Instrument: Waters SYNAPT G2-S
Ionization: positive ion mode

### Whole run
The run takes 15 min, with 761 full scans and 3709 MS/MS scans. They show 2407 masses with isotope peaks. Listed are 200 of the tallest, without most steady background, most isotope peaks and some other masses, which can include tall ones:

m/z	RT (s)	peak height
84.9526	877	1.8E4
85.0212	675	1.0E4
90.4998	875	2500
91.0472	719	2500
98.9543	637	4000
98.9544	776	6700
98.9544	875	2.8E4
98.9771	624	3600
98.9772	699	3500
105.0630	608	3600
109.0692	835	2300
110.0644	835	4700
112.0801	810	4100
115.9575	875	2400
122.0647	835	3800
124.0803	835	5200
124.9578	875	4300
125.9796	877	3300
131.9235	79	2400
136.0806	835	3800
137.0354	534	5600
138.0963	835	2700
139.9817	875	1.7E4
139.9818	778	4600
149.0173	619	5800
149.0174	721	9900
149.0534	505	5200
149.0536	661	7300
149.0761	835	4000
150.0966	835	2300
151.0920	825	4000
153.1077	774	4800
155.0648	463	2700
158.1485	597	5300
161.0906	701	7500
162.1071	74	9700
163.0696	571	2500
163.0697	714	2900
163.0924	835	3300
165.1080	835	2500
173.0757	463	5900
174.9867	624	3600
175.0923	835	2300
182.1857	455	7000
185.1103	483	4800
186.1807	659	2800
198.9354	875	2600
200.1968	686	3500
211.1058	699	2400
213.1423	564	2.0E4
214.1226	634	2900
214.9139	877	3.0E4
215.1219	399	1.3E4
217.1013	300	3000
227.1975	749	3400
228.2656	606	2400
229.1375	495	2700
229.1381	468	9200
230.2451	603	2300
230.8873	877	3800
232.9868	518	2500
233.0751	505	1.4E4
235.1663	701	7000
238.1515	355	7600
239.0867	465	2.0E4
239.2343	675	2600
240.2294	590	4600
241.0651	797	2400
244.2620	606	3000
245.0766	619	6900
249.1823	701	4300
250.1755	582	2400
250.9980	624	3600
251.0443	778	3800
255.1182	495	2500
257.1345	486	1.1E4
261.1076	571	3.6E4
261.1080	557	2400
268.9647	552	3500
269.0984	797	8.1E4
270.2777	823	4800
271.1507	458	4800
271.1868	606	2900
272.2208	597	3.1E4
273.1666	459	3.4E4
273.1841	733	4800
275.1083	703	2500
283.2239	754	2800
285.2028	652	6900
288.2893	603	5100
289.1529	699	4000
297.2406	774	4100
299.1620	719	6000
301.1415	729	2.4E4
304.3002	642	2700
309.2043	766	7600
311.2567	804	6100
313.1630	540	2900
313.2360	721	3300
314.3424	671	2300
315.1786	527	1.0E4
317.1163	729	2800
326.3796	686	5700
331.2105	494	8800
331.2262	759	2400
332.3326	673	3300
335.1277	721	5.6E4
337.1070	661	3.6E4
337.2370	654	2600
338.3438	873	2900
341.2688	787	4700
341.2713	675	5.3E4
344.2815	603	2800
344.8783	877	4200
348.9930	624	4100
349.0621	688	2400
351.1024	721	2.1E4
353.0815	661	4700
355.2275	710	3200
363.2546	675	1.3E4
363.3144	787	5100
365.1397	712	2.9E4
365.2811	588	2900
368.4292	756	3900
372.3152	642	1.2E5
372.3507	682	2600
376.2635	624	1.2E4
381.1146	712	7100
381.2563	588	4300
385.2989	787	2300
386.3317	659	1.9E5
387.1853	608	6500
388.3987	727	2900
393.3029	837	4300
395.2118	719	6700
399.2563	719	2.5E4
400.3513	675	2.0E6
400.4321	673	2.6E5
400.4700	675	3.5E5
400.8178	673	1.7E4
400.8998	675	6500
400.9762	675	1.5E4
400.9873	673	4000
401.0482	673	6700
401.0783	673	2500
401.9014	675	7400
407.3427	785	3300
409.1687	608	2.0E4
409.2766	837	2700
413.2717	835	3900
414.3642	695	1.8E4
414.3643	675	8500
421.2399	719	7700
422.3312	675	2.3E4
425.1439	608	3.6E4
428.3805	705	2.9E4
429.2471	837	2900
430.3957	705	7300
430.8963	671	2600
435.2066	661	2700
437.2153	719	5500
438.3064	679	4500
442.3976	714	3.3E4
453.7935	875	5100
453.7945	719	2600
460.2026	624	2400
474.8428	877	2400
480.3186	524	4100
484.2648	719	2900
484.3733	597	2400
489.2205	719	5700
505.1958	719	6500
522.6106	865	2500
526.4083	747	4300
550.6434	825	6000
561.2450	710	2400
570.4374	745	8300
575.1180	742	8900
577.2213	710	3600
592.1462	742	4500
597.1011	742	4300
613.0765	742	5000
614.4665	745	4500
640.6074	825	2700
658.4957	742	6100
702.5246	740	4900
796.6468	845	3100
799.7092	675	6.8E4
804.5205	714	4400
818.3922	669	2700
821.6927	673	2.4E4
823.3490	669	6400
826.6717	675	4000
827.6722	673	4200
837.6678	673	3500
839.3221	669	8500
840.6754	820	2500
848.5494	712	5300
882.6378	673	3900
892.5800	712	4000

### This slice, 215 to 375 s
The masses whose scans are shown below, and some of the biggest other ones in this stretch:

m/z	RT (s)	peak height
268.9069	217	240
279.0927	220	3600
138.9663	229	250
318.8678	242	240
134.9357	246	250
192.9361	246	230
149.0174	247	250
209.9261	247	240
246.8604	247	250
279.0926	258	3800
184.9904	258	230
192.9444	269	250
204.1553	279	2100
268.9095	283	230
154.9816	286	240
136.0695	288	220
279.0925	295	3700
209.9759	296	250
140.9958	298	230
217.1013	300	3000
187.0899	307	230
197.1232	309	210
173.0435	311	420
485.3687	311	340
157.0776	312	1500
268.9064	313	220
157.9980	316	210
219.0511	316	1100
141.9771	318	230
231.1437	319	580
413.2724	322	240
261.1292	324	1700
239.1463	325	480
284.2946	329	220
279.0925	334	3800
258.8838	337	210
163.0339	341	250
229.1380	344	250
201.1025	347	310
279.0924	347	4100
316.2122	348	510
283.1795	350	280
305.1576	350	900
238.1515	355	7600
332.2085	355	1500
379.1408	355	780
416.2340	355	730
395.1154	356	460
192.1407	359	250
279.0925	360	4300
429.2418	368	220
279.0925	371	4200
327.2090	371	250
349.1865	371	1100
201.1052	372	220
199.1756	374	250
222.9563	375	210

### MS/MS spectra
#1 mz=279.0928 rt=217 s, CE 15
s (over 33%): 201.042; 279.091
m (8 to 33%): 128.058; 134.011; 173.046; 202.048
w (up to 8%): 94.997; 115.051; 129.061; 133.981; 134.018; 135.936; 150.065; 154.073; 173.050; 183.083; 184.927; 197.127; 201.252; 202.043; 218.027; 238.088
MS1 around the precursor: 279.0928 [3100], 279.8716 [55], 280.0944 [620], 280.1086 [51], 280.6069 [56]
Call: Ion formula C18H16OP+; adduct and structure open. Some main peaks are unassigned, so the spectrum may be mixed.

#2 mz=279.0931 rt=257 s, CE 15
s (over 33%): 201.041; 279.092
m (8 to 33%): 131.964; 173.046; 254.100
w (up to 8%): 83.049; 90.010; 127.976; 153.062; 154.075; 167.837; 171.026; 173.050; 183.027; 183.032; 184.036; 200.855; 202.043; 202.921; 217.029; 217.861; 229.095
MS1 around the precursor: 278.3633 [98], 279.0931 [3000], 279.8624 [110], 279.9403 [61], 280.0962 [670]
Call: Ion formula C18H16OP+; adduct and structure open. Some main peaks are unassigned, so the spectrum may be mixed.

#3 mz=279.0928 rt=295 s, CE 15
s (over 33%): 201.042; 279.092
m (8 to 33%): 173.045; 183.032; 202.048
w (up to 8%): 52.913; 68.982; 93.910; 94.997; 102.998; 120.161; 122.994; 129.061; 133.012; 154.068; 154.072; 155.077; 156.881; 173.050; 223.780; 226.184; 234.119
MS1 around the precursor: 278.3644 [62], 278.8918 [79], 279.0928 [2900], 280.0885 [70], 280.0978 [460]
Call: Ion formula C18H16OP+; adduct and structure open. A better scan would help confirm this. Some main peaks are unassigned, so the spectrum may be mixed.

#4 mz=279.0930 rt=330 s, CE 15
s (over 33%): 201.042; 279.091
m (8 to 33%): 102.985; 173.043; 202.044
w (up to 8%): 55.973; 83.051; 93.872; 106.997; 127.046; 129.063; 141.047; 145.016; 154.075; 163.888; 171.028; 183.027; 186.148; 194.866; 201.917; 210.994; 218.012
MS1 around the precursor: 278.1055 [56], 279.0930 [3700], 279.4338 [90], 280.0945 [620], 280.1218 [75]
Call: Ion formula probably C18H16OP+. Some main peaks are unassigned, so the spectrum may be mixed.

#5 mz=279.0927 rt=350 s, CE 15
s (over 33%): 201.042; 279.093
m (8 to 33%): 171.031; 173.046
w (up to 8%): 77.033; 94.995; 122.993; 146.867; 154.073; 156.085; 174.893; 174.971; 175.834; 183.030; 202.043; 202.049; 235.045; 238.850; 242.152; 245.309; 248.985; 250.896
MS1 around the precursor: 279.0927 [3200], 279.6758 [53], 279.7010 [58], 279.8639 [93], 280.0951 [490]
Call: Ion formula C18H16OP+; adduct and structure open. A better scan would help confirm this. Some main peaks are unassigned, so the spectrum may be mixed.

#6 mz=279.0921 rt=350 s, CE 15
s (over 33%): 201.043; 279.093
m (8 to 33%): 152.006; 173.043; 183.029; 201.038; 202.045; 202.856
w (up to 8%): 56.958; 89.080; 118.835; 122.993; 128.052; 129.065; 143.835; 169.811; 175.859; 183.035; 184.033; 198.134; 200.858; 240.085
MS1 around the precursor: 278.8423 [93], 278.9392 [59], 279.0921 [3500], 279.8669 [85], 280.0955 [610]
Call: Ion formula probably C18H16OP+. Some main peaks are unassigned, so the spectrum may be mixed.

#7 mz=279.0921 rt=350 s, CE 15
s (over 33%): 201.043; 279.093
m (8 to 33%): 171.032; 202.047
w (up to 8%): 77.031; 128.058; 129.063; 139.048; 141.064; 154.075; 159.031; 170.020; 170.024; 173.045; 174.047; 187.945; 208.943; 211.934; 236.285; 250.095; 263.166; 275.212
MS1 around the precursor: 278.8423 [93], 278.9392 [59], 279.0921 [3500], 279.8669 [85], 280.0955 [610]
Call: Ion C18H16OP+, likely [M+H]+ of C18H15OP; structure open. Estimated probability 0.93. Likely class: Benzene and substituted derivatives. A better scan would help confirm this.
Ranked candidates for C18H15OP [M+H]+: Triphenylphosphine oxide, O=P(c1ccccc1)(c1ccccc1)c1ccccc1 10%; other 90%
Annotated peaks: 201.043 C12H10OP+ (C6H6 lost); 279.093 C18H16OP+ precursor

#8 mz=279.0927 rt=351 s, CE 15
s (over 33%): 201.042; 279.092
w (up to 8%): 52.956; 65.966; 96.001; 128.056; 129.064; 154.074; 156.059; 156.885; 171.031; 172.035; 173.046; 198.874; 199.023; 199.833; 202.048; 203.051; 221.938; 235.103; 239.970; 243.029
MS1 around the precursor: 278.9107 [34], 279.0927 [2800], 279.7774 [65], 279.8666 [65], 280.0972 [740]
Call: Ion formula C18H16OP+; adduct and structure open. A better scan would help confirm this. Some main peaks are unassigned, so the spectrum may be mixed.

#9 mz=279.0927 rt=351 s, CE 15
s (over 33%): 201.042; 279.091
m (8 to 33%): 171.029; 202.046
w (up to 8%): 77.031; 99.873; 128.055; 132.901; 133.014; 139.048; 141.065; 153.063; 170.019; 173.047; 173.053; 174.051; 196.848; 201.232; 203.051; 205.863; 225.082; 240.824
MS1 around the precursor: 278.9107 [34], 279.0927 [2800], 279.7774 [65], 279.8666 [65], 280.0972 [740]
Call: Likely Triphenylphosphine oxide, O=P(c1ccccc1)(c1ccccc1)c1ccccc1 (C18H15OP, [M+H]+). Some main peaks are unassigned, so the spectrum may be mixed.

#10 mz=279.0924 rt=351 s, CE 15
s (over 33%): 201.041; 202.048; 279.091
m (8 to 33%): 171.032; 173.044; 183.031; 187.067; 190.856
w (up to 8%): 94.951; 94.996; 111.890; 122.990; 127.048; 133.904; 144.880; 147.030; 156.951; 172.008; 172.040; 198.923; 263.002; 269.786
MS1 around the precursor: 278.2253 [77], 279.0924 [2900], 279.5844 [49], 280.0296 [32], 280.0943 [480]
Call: Tentatively Triphenylphosphine oxide, O=P(c1ccccc1)(c1ccccc1)c1ccccc1 (C18H15OP, [M+H]+). Some main peaks are unassigned, so the spectrum may be mixed.

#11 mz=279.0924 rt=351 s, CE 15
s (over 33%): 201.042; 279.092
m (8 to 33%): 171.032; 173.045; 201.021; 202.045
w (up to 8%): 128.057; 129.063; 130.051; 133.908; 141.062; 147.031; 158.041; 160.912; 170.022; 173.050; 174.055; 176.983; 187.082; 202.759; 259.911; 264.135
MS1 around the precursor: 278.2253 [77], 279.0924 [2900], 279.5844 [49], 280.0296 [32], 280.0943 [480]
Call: Likely Triphenylphosphine oxide, O=P(c1ccccc1)(c1ccccc1)c1ccccc1 (C18H15OP, [M+H]+). Some main peaks are unassigned, so the spectrum may be mixed.

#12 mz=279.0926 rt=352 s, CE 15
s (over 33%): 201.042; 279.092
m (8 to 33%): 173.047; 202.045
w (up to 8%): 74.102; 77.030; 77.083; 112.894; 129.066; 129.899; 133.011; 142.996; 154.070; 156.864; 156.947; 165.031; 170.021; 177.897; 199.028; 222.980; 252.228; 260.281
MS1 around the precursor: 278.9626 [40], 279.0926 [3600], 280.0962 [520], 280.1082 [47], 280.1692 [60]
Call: Ion formula C18H16OP+; adduct and structure open. A better scan would help confirm this. Some main peaks are unassigned, so the spectrum may be mixed.

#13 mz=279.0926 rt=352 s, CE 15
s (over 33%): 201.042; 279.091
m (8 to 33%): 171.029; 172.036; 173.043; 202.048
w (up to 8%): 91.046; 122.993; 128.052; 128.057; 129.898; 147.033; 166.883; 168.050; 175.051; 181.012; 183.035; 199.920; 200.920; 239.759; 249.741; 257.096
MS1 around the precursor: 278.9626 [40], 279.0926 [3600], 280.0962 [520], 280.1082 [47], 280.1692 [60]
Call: Likely Triphenylphosphine oxide, O=P(c1ccccc1)(c1ccccc1)c1ccccc1 (C18H15OP, [M+H]+). Some main peaks are unassigned, so the spectrum may be mixed.

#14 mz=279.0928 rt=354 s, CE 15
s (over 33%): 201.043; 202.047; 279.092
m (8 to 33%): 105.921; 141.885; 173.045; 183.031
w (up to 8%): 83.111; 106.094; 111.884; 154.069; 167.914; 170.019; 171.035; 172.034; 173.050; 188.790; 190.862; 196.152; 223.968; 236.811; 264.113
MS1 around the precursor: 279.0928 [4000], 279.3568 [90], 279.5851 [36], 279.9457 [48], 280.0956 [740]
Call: Ion formula C18H16OP+; adduct and structure open. A better scan would help confirm this. Some main peaks are unassigned, so the spectrum may be mixed.

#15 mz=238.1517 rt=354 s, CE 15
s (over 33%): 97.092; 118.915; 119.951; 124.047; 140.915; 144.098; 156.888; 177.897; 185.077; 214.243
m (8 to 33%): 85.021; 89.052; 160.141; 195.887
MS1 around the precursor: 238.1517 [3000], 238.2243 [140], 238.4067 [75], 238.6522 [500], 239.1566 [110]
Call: Likely multiply charged ion. This ion alone may not settle the call. Estimated probability 0.90.

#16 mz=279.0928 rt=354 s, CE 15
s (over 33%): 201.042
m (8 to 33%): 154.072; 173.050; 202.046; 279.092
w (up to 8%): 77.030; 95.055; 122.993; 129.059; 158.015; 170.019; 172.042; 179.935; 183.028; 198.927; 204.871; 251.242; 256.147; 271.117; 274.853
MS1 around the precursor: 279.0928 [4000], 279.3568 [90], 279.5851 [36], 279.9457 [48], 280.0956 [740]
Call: Ion formula C18H16OP+; adduct and structure open. A better scan would help confirm this. Some main peaks are unassigned, so the spectrum may be mixed.

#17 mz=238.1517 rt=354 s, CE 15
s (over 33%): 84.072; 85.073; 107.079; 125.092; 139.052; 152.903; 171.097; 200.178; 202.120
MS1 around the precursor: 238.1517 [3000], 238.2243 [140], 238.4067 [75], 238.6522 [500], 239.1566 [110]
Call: Likely multiply charged ion. This ion alone may not settle the call. Estimated probability 0.90.

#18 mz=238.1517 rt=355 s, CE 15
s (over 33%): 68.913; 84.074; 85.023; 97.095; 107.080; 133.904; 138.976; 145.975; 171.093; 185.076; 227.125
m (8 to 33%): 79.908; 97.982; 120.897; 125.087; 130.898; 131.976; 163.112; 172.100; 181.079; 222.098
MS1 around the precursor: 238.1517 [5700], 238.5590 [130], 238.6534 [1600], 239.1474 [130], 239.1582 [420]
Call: Likely multiply charged ion. This ion alone may not settle the call. Estimated probability 0.90.

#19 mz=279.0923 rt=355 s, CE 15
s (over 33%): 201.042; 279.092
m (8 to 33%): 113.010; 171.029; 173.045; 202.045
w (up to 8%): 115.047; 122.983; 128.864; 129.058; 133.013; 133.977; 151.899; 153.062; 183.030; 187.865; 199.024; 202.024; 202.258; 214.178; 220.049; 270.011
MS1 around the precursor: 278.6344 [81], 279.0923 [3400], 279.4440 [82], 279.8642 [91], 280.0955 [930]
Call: Ion formula C18H16OP+; adduct and structure open. A better scan would help confirm this. Some main peaks are unassigned, so the spectrum may be mixed.

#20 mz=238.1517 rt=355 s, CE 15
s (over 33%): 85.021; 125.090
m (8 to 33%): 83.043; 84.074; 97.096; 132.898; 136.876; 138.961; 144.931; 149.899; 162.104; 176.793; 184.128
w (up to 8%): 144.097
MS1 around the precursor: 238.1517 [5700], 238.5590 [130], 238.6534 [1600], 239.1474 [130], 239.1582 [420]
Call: Likely multiply charged ion. This ion alone may not settle the call. Estimated probability 0.90.

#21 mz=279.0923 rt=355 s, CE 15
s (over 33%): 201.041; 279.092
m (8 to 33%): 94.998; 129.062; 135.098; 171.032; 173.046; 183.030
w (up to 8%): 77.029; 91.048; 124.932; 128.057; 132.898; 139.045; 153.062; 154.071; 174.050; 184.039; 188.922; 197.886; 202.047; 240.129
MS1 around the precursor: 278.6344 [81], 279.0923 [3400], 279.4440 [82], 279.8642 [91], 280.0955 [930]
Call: Likely Triphenylphosphine oxide, O=P(c1ccccc1)(c1ccccc1)c1ccccc1 (C18H15OP, [M+H]+). Some main peaks are unassigned, so the spectrum may be mixed.

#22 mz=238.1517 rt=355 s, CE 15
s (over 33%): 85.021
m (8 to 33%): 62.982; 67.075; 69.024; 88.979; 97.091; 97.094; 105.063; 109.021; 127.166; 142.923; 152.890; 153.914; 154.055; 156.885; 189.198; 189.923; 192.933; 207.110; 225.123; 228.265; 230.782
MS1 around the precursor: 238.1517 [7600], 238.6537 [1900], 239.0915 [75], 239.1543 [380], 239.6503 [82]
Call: Likely multiply charged ion. This ion alone may not settle the call. Estimated probability 0.90.

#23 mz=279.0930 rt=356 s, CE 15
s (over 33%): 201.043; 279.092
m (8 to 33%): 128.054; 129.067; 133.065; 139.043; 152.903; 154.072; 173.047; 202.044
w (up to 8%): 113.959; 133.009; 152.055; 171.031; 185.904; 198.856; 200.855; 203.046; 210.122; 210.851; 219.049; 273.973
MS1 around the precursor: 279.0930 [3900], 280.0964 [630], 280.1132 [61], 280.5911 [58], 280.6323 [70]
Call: Ion formula C18H16OP+; adduct and structure open. Some main peaks are unassigned, so the spectrum may be mixed.

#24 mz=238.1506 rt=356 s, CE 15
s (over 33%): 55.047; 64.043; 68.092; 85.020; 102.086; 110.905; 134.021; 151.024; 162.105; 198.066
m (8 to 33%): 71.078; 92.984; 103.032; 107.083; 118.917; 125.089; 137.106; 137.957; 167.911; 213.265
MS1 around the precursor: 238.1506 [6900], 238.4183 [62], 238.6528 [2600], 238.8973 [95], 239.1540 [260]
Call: Likely multiply charged ion. This ion alone may not settle the call. Estimated probability 0.90.

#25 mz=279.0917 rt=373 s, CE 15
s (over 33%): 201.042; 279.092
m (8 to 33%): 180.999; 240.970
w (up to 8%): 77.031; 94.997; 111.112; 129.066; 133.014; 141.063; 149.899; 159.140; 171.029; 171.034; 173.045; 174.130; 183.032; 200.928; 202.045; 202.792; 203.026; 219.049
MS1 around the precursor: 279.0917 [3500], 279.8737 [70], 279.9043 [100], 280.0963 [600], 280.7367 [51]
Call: Ion formula C18H16OP+; adduct and structure open. Some main peaks are unassigned, so the spectrum may be mixed.

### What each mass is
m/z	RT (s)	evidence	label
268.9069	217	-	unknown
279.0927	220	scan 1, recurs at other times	probably C18H16OP+ (the spectrum may be mixed) (perhaps background, or a peak's tail)
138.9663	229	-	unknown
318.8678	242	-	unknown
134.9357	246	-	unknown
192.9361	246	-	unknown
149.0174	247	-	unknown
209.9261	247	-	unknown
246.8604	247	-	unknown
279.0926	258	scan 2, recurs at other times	probably C18H16OP+ (the spectrum may be mixed) (perhaps background, or a peak's tail)
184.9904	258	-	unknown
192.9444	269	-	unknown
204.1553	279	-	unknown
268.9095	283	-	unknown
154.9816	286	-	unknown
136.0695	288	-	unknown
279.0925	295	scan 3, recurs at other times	probably C18H16OP+ (the spectrum may be mixed) (perhaps background, or a peak's tail)
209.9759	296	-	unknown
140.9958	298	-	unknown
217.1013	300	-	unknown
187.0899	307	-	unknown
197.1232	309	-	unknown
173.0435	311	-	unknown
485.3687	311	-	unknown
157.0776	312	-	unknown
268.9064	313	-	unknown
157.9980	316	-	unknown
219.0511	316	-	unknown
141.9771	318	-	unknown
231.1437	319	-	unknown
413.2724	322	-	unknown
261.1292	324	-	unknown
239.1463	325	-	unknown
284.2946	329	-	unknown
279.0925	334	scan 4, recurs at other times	tentatively C18H16OP+ (the spectrum may be mixed) (perhaps background, or a peak's tail)
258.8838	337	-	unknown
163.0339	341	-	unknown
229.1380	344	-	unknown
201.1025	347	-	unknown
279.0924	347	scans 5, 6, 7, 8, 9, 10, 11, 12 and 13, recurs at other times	likely Triphenylphosphine oxide, C18H15OP [M+H]+ (the spectrum may be mixed), usually a lab contaminant (perhaps background, or a peak's tail)
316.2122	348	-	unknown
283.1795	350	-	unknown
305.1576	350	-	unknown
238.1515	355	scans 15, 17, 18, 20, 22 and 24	probably a multiply charged ion
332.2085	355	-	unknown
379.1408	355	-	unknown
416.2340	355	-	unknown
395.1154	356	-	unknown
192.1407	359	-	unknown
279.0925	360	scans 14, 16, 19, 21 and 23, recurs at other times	likely Triphenylphosphine oxide, C18H15OP [M+H]+ (the spectrum may be mixed), usually a lab contaminant (perhaps background, or a peak's tail)
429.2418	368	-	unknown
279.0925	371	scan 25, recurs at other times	probably C18H16OP+ (the spectrum may be mixed) (perhaps background, or a peak's tail)
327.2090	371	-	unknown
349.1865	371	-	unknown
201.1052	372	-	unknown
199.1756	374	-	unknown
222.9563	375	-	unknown